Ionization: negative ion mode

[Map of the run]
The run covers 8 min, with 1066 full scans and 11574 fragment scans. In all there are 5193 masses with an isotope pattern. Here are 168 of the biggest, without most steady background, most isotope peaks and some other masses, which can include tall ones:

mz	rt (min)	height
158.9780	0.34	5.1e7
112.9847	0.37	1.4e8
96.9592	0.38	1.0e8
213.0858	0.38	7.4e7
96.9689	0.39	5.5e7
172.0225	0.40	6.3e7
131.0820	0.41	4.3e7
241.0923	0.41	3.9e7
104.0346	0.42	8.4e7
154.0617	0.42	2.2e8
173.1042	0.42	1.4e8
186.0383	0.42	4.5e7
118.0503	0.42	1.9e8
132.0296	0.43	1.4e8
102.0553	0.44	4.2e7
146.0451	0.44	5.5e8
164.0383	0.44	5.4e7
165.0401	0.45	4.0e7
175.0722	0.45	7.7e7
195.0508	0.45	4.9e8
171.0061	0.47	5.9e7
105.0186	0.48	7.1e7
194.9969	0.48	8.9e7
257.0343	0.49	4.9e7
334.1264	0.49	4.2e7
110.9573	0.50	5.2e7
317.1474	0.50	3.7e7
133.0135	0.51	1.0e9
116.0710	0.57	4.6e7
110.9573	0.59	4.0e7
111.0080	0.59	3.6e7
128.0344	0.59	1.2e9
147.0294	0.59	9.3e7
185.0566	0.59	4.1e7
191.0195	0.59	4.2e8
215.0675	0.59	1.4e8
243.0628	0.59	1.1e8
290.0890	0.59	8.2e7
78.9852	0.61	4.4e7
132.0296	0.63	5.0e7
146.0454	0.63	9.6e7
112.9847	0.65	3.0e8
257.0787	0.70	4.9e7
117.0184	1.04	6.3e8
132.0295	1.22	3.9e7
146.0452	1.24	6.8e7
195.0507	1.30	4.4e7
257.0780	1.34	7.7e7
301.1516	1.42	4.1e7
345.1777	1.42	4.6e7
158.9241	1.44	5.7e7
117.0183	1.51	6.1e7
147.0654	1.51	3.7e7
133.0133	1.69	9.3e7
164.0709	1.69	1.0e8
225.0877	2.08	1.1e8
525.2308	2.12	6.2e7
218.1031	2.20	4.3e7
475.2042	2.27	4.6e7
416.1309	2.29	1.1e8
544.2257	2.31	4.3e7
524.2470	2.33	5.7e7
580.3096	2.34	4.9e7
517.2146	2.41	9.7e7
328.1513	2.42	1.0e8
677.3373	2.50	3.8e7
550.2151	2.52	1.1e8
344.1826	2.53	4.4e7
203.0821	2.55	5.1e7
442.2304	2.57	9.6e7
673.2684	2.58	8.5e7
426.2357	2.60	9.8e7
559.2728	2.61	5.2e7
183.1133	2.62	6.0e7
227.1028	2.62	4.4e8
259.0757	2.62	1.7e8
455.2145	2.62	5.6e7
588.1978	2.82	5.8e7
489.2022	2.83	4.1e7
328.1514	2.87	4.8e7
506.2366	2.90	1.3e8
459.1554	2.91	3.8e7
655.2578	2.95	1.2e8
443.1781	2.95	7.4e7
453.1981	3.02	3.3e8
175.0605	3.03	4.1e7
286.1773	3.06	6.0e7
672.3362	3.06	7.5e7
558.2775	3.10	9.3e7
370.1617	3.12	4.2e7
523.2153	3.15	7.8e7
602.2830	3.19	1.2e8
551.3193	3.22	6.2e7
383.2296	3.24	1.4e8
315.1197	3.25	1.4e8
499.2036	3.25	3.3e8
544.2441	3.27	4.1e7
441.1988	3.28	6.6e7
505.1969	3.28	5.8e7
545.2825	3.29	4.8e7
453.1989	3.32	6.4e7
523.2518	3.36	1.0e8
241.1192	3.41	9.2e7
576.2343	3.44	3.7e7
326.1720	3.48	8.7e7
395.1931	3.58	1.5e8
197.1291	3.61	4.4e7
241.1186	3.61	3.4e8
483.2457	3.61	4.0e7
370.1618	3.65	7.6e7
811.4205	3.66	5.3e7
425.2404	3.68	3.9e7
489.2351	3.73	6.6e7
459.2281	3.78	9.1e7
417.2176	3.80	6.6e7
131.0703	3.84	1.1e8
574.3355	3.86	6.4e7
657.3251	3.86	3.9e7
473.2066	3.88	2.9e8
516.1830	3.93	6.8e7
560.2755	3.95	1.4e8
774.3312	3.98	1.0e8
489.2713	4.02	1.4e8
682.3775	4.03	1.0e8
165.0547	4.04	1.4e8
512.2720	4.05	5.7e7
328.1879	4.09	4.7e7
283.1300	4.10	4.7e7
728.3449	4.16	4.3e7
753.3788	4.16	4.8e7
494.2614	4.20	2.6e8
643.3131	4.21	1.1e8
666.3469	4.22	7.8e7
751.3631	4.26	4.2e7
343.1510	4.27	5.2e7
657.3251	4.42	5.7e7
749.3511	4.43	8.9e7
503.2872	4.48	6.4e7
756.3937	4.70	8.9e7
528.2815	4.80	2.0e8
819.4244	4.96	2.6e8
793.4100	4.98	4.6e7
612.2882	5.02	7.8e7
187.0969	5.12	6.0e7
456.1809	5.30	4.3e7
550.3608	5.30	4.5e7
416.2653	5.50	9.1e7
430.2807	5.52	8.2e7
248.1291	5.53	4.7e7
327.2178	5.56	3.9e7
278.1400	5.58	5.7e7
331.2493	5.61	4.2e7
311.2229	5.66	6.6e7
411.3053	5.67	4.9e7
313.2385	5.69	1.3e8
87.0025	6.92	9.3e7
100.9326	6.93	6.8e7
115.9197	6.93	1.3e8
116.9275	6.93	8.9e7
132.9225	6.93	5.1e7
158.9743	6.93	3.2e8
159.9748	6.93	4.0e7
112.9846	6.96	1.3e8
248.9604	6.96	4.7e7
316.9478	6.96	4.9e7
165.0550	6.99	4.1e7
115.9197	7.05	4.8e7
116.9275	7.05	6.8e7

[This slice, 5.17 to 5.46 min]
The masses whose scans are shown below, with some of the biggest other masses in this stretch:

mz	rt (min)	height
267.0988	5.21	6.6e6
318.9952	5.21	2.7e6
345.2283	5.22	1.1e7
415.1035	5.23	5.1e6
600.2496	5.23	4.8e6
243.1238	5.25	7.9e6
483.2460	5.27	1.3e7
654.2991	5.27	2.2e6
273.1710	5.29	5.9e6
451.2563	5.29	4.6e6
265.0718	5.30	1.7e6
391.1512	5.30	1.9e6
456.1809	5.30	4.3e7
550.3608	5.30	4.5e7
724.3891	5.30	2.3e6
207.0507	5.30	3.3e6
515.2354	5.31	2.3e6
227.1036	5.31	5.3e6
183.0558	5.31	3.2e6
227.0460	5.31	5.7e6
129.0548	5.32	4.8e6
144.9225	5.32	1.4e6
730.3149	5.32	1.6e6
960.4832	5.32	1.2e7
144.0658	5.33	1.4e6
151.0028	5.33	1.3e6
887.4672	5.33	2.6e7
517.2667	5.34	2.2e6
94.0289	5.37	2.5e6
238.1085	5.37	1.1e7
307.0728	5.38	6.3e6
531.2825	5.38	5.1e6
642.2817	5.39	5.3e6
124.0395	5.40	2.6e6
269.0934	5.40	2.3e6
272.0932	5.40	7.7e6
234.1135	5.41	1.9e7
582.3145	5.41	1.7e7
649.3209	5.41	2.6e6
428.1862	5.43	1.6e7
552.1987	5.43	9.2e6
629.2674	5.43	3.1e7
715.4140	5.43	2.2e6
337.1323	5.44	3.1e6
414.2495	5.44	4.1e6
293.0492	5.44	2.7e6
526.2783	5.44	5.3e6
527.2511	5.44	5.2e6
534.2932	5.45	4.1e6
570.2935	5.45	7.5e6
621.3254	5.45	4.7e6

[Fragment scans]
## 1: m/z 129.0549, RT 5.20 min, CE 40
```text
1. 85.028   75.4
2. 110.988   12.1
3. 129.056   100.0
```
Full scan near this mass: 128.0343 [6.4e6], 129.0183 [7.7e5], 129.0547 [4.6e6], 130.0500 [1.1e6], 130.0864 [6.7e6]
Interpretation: Ion formula C6H9O3-; adduct and structure open. A better scan would help confirm this. (p = 0.90).
Annotated peaks: 129.056 C6H9O3- precursor | 85.028 C4H5O2- loss of C2H4O

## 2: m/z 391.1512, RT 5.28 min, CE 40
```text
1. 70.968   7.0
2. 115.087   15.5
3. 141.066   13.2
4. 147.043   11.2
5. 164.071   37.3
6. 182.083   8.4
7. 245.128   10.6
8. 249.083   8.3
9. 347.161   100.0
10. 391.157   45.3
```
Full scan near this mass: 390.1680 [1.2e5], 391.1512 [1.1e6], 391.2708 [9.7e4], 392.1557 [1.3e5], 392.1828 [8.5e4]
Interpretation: Precursor loses CO2 to 347.161. By mass alone: 115.087 C5H11N2O-. Candidate ion formulas, none certain: C20H19N6O3-, score 0.10. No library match.

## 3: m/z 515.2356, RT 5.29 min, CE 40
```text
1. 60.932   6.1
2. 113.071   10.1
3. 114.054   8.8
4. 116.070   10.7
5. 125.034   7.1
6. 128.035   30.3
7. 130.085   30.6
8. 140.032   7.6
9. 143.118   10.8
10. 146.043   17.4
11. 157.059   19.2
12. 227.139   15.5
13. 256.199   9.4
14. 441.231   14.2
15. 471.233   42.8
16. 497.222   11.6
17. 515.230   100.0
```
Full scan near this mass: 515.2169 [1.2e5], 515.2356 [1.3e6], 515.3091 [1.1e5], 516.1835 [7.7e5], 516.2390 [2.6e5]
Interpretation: Precursor loses H2O to 497.222, C2H2O3 to 441.231. By mass alone: 128.035 C5H6NO3-, 116.070 C5H10NO2-, 113.071 C5H9N2O-. Candidate ion formulas, none certain: C22H35N4O10-, score 0.27; C23H31N8O6-, score 0.11. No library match.

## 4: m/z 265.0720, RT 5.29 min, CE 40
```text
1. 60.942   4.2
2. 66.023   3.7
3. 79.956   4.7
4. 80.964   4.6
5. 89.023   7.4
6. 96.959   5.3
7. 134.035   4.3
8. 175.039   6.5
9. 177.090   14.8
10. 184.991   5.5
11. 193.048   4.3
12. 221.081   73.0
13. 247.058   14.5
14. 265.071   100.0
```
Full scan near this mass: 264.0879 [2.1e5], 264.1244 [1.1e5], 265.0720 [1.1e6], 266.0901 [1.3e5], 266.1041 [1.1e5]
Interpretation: Tentatively Dihydrocitrinone, Cc1c(O)c(C(=O)O)c(O)c2c1C(C)C(C)OC2=O (C13H14O6, [M-H]-). (p = 0.52).
Annotated peaks: 265.071 C13H13O6- precursor | 247.058 C13H11O5- loss of H2O | 221.081 C12H13O4- loss of CO2 | 193.048 C10H9O4- loss of C3H4O2 | 177.090 C11H13O2- loss of C2O4 | 175.039 C10H7O3- loss of C3H6O3 | 89.023 C3H5O3-
Candidates for C13H14O6 [M-H]-, with the chance of each: Dihydrocitrinone, Cc1c(O)c(C(=O)O)c(O)c2c1C(C)C(C)OC2=O (0.52) | O=C1OC(=O)C2CCC3C(=O)OC(=O)C3CCCC12 (0.05) | something else (0.43)

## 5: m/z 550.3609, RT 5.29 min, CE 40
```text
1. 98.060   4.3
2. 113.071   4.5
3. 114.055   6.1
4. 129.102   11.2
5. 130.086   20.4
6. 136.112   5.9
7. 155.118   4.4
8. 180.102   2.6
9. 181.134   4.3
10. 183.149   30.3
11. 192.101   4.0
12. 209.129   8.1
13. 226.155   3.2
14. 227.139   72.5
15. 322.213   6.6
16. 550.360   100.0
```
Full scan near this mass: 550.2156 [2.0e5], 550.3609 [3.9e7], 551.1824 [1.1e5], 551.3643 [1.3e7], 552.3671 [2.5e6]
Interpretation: Ion C28H48N5O6-, likely [M-H]- of C28H49N5O6; structure open. (p = 0.99).
Annotated peaks: 550.360 C28H48N5O6- precursor | 322.213 C17H28N3O3- | 227.139 C11H19N2O3- | 226.155 C11H20N3O2- | 209.129 C11H17N2O2- | 192.101 C11H14NO2- | 183.149 C10H19N2O- | 181.134 C10H17N2O- | 155.118 C8H15N2O- | 136.112 C9H14N- | 130.086 C6H12NO2- | 129.102 C6H13N2O- | 114.055 C5H8NO2- | 113.071 C5H9N2O- | 98.060 C5H8NO-
Candidates for C28H49N5O6 [M-H]-, with the chance of each: CCC(C)C(N)C(=O)N1CCCC1C(=O)NC(C(=O)N1CCCC1C(=O)NC(C(=O)O)C(C)CC)C(C)CC (in silico) (0.12) | CC(C)CC(N)C(=O)N1CCCC1C(=O)NC(CC(C)C)C(=O)N1CCCC1C(=O)NC(CC(C)C)C(=O)O (0.06) | something else (0.82)

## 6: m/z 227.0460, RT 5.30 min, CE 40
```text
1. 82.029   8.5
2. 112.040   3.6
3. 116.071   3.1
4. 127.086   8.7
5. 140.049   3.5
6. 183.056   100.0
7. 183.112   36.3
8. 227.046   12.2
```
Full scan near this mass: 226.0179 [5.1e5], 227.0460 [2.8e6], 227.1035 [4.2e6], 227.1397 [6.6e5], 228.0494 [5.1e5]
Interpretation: Ion C12H7N2O3-, likely [M-H]- of C12H8N2O3; structure open. (p = 0.86) The spectrum may be mixed.
Annotated peaks: 227.046 C12H7N2O3- precursor | 183.056 C11H7N2O- loss of CO2
Candidates for C12H8N2O3 [M-H]-, with the chance of each: 1-hydroxy-9H-pyrido[3,4-b]indole-3-carboxylic acid, O=C(O)c1cc2c([nH]c3ccccc32)c(O)n1 (0.34) | 4-oxo-3,5-dihydropyrrolo[2,3-c]quinoline-1-carboxylic acid, O=C(O)c1c[nH]c2c(=O)[nH]c3ccccc3c12 (0.05) | something else (0.61)

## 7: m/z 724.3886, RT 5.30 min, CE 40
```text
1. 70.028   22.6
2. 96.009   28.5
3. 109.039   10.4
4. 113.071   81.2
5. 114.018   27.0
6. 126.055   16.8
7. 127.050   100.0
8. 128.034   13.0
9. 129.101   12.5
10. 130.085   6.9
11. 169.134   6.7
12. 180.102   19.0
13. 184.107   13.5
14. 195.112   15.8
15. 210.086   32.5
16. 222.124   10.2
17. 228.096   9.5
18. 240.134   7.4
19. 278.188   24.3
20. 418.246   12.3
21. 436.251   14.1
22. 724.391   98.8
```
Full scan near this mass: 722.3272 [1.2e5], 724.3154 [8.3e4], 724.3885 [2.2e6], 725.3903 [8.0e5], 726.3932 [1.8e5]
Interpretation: By mass alone: 169.134 C9H17N2O-, 128.034 C5H6NO3-, 114.018 C4H4NO3-, 113.071 C5H9N2O-, 96.009 C4H2NO2-, 70.028 C3H4NO-. No confident formula. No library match.

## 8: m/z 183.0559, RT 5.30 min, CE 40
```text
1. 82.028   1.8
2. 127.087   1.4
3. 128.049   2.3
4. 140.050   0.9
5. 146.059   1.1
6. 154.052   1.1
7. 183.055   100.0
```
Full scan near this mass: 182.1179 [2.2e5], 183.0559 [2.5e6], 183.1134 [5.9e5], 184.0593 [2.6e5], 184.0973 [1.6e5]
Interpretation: Ion C11H7N2O-, likely [M-H]- of C11H8N2O; structure open.

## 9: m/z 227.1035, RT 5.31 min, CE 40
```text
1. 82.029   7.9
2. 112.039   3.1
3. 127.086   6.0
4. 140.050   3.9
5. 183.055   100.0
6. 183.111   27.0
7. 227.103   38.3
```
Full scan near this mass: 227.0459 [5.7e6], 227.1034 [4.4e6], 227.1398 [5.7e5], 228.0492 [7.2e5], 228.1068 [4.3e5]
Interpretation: Ion formula C10H15N2O4-; adduct and structure open. A better scan would help confirm this. The spectrum may be mixed.

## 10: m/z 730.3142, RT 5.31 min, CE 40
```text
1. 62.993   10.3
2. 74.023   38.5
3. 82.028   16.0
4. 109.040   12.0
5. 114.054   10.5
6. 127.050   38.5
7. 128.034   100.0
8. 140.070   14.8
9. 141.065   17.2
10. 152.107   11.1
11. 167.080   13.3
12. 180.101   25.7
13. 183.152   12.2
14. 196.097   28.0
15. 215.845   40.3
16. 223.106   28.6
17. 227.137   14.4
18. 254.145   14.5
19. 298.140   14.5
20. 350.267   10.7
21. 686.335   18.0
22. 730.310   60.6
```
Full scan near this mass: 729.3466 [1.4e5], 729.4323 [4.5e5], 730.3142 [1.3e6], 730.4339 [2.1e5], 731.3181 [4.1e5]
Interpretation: By mass alone: 128.034 C5H6NO3-, 74.023 C2H4NO2-. Often a marker: 74.023 (glycinate); isomers are possible. No confident formula. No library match.

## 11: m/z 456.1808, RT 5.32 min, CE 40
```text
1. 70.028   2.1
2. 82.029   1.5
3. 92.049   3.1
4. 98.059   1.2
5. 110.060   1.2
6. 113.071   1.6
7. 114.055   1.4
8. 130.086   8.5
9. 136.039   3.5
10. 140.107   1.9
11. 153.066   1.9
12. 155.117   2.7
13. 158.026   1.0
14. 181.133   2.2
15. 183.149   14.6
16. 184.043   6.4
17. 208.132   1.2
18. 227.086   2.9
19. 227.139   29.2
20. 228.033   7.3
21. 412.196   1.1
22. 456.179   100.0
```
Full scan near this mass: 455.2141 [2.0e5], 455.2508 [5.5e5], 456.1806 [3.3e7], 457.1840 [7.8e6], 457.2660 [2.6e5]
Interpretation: By mass alone: 113.071 C5H9N2O-, 82.029 C4H4NO-, 70.028 C3H4NO-. Candidate ion formulas, none certain: C20H30N3O7S-, score 0.38. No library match.

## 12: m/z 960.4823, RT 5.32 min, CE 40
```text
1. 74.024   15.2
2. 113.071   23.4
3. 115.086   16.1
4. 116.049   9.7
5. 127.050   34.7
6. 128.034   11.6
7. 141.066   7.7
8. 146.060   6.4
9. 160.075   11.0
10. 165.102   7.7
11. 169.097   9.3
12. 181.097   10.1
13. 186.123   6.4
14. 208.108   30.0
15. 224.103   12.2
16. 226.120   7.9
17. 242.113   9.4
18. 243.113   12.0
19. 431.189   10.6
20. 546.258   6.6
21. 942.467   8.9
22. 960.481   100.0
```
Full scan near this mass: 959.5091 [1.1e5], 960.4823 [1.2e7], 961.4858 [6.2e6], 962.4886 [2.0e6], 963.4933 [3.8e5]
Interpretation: Precursor loses H2O to 942.467. By mass alone: 128.034 C5H6NO3-, 116.049 C8H6N-, 115.086 C5H11N2O-, 113.071 C5H9N2O-, 74.024 C2H4NO2-. Often a marker: 74.024 (glycinate); isomers are possible. No confident formula. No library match.

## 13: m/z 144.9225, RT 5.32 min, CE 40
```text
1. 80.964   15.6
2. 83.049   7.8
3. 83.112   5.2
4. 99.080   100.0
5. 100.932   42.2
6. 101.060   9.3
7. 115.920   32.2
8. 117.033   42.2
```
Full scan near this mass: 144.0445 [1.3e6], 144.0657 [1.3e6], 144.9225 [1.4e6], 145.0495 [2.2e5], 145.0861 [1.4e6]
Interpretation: Likely inorganic or metal-containing ion. A better scan would help confirm this. (p = 0.78) The spectrum may be mixed.

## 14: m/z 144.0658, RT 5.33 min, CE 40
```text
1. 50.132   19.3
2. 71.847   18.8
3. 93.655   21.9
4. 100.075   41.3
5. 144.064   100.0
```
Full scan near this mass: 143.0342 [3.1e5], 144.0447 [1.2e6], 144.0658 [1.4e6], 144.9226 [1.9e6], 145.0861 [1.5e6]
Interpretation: Ion formula probably C6H10NO3-. A better scan would help confirm this.

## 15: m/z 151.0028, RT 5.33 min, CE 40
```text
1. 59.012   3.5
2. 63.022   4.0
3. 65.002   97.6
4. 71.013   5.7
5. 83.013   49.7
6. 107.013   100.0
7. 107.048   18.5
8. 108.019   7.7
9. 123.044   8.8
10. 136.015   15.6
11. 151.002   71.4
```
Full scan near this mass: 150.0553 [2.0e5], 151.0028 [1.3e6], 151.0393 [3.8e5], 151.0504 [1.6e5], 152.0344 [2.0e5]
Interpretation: Ion C7H3O4-, likely [M-H]- of C7H4O4; structure open. (p = 0.87).
Annotated peaks: 151.002 C7H3O4- precursor | 65.002 C4HO- loss of C3H2O3 | 63.022 C5H3- loss of C2O4

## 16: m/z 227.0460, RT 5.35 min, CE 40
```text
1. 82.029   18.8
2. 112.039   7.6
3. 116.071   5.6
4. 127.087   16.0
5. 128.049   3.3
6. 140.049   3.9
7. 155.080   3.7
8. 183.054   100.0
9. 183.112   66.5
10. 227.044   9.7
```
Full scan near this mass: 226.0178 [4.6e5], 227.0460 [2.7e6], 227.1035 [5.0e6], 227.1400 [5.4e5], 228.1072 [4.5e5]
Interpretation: Ion C12H7N2O3-, likely [M-H]- of C12H8N2O3; structure open. The spectrum may be mixed.

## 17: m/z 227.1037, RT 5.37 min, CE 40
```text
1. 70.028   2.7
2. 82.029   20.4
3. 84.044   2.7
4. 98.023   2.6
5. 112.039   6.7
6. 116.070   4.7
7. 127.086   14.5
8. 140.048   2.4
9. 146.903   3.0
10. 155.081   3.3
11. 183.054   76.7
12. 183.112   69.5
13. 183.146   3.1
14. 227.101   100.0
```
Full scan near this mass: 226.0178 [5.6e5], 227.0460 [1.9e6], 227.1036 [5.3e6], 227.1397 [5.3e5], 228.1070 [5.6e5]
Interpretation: Ion formula C10H15N2O4-; adduct and structure open. (p = 1.00).
Annotated peaks: 227.101 C10H15N2O4- precursor | 183.112 C9H15N2O2- loss of CO2 | 155.081 C7H11N2O2- loss of C3H4O2 | 127.086 C6H11N2O- | 116.070 C5H10NO2- | 112.039 C5H6NO2- | 82.029 C4H4NO-

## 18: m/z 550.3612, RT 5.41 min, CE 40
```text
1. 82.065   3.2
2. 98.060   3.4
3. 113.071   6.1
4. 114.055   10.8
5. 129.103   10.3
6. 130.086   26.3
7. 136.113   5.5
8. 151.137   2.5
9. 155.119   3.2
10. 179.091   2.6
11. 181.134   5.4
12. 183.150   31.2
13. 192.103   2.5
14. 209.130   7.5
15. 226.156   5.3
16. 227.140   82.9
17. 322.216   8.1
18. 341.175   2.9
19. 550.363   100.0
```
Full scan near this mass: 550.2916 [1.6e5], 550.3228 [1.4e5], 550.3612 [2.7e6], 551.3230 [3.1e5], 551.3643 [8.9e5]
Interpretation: By mass alone: 136.113 C9H14N-, 113.071 C5H9N2O-. No confident formula. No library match.

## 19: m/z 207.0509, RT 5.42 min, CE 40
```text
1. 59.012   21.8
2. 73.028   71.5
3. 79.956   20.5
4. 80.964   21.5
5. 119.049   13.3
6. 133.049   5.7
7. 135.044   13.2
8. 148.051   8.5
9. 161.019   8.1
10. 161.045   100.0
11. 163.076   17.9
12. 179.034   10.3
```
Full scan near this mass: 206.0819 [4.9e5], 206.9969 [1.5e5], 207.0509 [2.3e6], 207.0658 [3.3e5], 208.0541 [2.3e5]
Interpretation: Ion formula C7H11O7-; adduct and structure open. (p = 0.99).
Annotated peaks: 161.045 C6H9O5- loss of CH2O2 | 133.049 C5H9O4- loss of C2H2O3 | 73.028 C3H5O2- | 59.012 C2H3O2-

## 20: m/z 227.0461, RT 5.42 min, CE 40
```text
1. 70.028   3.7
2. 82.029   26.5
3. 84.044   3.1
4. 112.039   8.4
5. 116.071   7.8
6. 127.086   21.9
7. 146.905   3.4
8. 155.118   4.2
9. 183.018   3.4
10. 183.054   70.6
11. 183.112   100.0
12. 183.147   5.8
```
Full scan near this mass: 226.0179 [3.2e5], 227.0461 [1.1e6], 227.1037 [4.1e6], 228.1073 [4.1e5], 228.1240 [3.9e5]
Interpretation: Ion C12H7N2O3-, likely [M-H]- of C12H8N2O3; structure open. The spectrum may be mixed.

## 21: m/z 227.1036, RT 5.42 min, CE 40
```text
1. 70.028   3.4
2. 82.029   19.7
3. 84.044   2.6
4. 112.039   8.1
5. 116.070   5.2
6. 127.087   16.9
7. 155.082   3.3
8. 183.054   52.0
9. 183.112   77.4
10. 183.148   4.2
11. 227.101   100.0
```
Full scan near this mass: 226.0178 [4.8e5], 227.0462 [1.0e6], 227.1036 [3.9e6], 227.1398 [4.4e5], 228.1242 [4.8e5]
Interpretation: Likely Pyroglutamylvaline, CC(C)C(NC(=O)C1CCC(=O)N1)C(=O)O or a close isomer (C10H16N2O4, [M-H]-). (p = 0.75). Likely class: Carboxylic acids and derivatives.
Annotated peaks: 227.101 C10H15N2O4- precursor | 183.112 C9H15N2O2- loss of CO2 | 155.082 C7H11N2O2- loss of C3H4O2 | 127.087 C6H11N2O- | 116.070 C5H10NO2- | 112.039 C5H6NO2- | 82.029 C4H4NO- | 70.028 C3H4NO-

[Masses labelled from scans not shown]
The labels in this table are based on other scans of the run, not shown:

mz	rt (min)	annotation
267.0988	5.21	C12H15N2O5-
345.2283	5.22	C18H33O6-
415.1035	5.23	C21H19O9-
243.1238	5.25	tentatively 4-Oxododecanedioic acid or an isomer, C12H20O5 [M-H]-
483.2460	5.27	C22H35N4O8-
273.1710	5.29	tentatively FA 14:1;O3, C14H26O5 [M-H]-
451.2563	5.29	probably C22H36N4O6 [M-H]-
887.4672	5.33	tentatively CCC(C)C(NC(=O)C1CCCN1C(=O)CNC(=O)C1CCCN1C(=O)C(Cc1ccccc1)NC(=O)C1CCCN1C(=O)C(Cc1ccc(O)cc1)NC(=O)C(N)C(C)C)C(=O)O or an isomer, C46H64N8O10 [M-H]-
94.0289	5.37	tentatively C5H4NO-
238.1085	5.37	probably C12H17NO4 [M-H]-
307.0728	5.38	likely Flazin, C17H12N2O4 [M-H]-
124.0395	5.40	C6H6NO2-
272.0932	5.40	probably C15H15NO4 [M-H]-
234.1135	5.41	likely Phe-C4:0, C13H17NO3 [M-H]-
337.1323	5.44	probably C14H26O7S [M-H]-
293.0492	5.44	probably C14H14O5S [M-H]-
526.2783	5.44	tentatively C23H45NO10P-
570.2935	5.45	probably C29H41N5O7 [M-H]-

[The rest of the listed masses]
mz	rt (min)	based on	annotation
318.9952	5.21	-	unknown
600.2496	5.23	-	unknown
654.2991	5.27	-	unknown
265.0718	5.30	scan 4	tentatively Dihydrocitrinone, C13H14O6 [M-H]-
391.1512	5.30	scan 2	unknown
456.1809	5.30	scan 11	unknown
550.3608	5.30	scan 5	probably C28H49N5O6 [M-H]-
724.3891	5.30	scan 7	unknown
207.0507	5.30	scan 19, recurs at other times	C7H11O7- (perhaps background, or a peak's tail)
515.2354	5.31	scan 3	unknown
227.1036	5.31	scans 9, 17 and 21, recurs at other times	likely Pyroglutamylvaline or an isomer, C10H16N2O4 [M-H]- (perhaps background, or a peak's tail)
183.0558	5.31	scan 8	probably C11H8N2O [M-H]-
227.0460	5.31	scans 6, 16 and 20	probably C12H8N2O3 [M-H]- (the spectrum may be mixed)
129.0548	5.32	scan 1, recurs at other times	probably C6H9O3- (perhaps background, or a peak's tail)
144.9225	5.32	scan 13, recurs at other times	probably an inorganic or metal-containing ion (perhaps background, or a peak's tail)
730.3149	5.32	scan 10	unknown
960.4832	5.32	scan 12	unknown
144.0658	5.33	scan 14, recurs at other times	tentatively C6H10NO3- (perhaps background, or a peak's tail)
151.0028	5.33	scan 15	probably C7H4O4 [M-H]-
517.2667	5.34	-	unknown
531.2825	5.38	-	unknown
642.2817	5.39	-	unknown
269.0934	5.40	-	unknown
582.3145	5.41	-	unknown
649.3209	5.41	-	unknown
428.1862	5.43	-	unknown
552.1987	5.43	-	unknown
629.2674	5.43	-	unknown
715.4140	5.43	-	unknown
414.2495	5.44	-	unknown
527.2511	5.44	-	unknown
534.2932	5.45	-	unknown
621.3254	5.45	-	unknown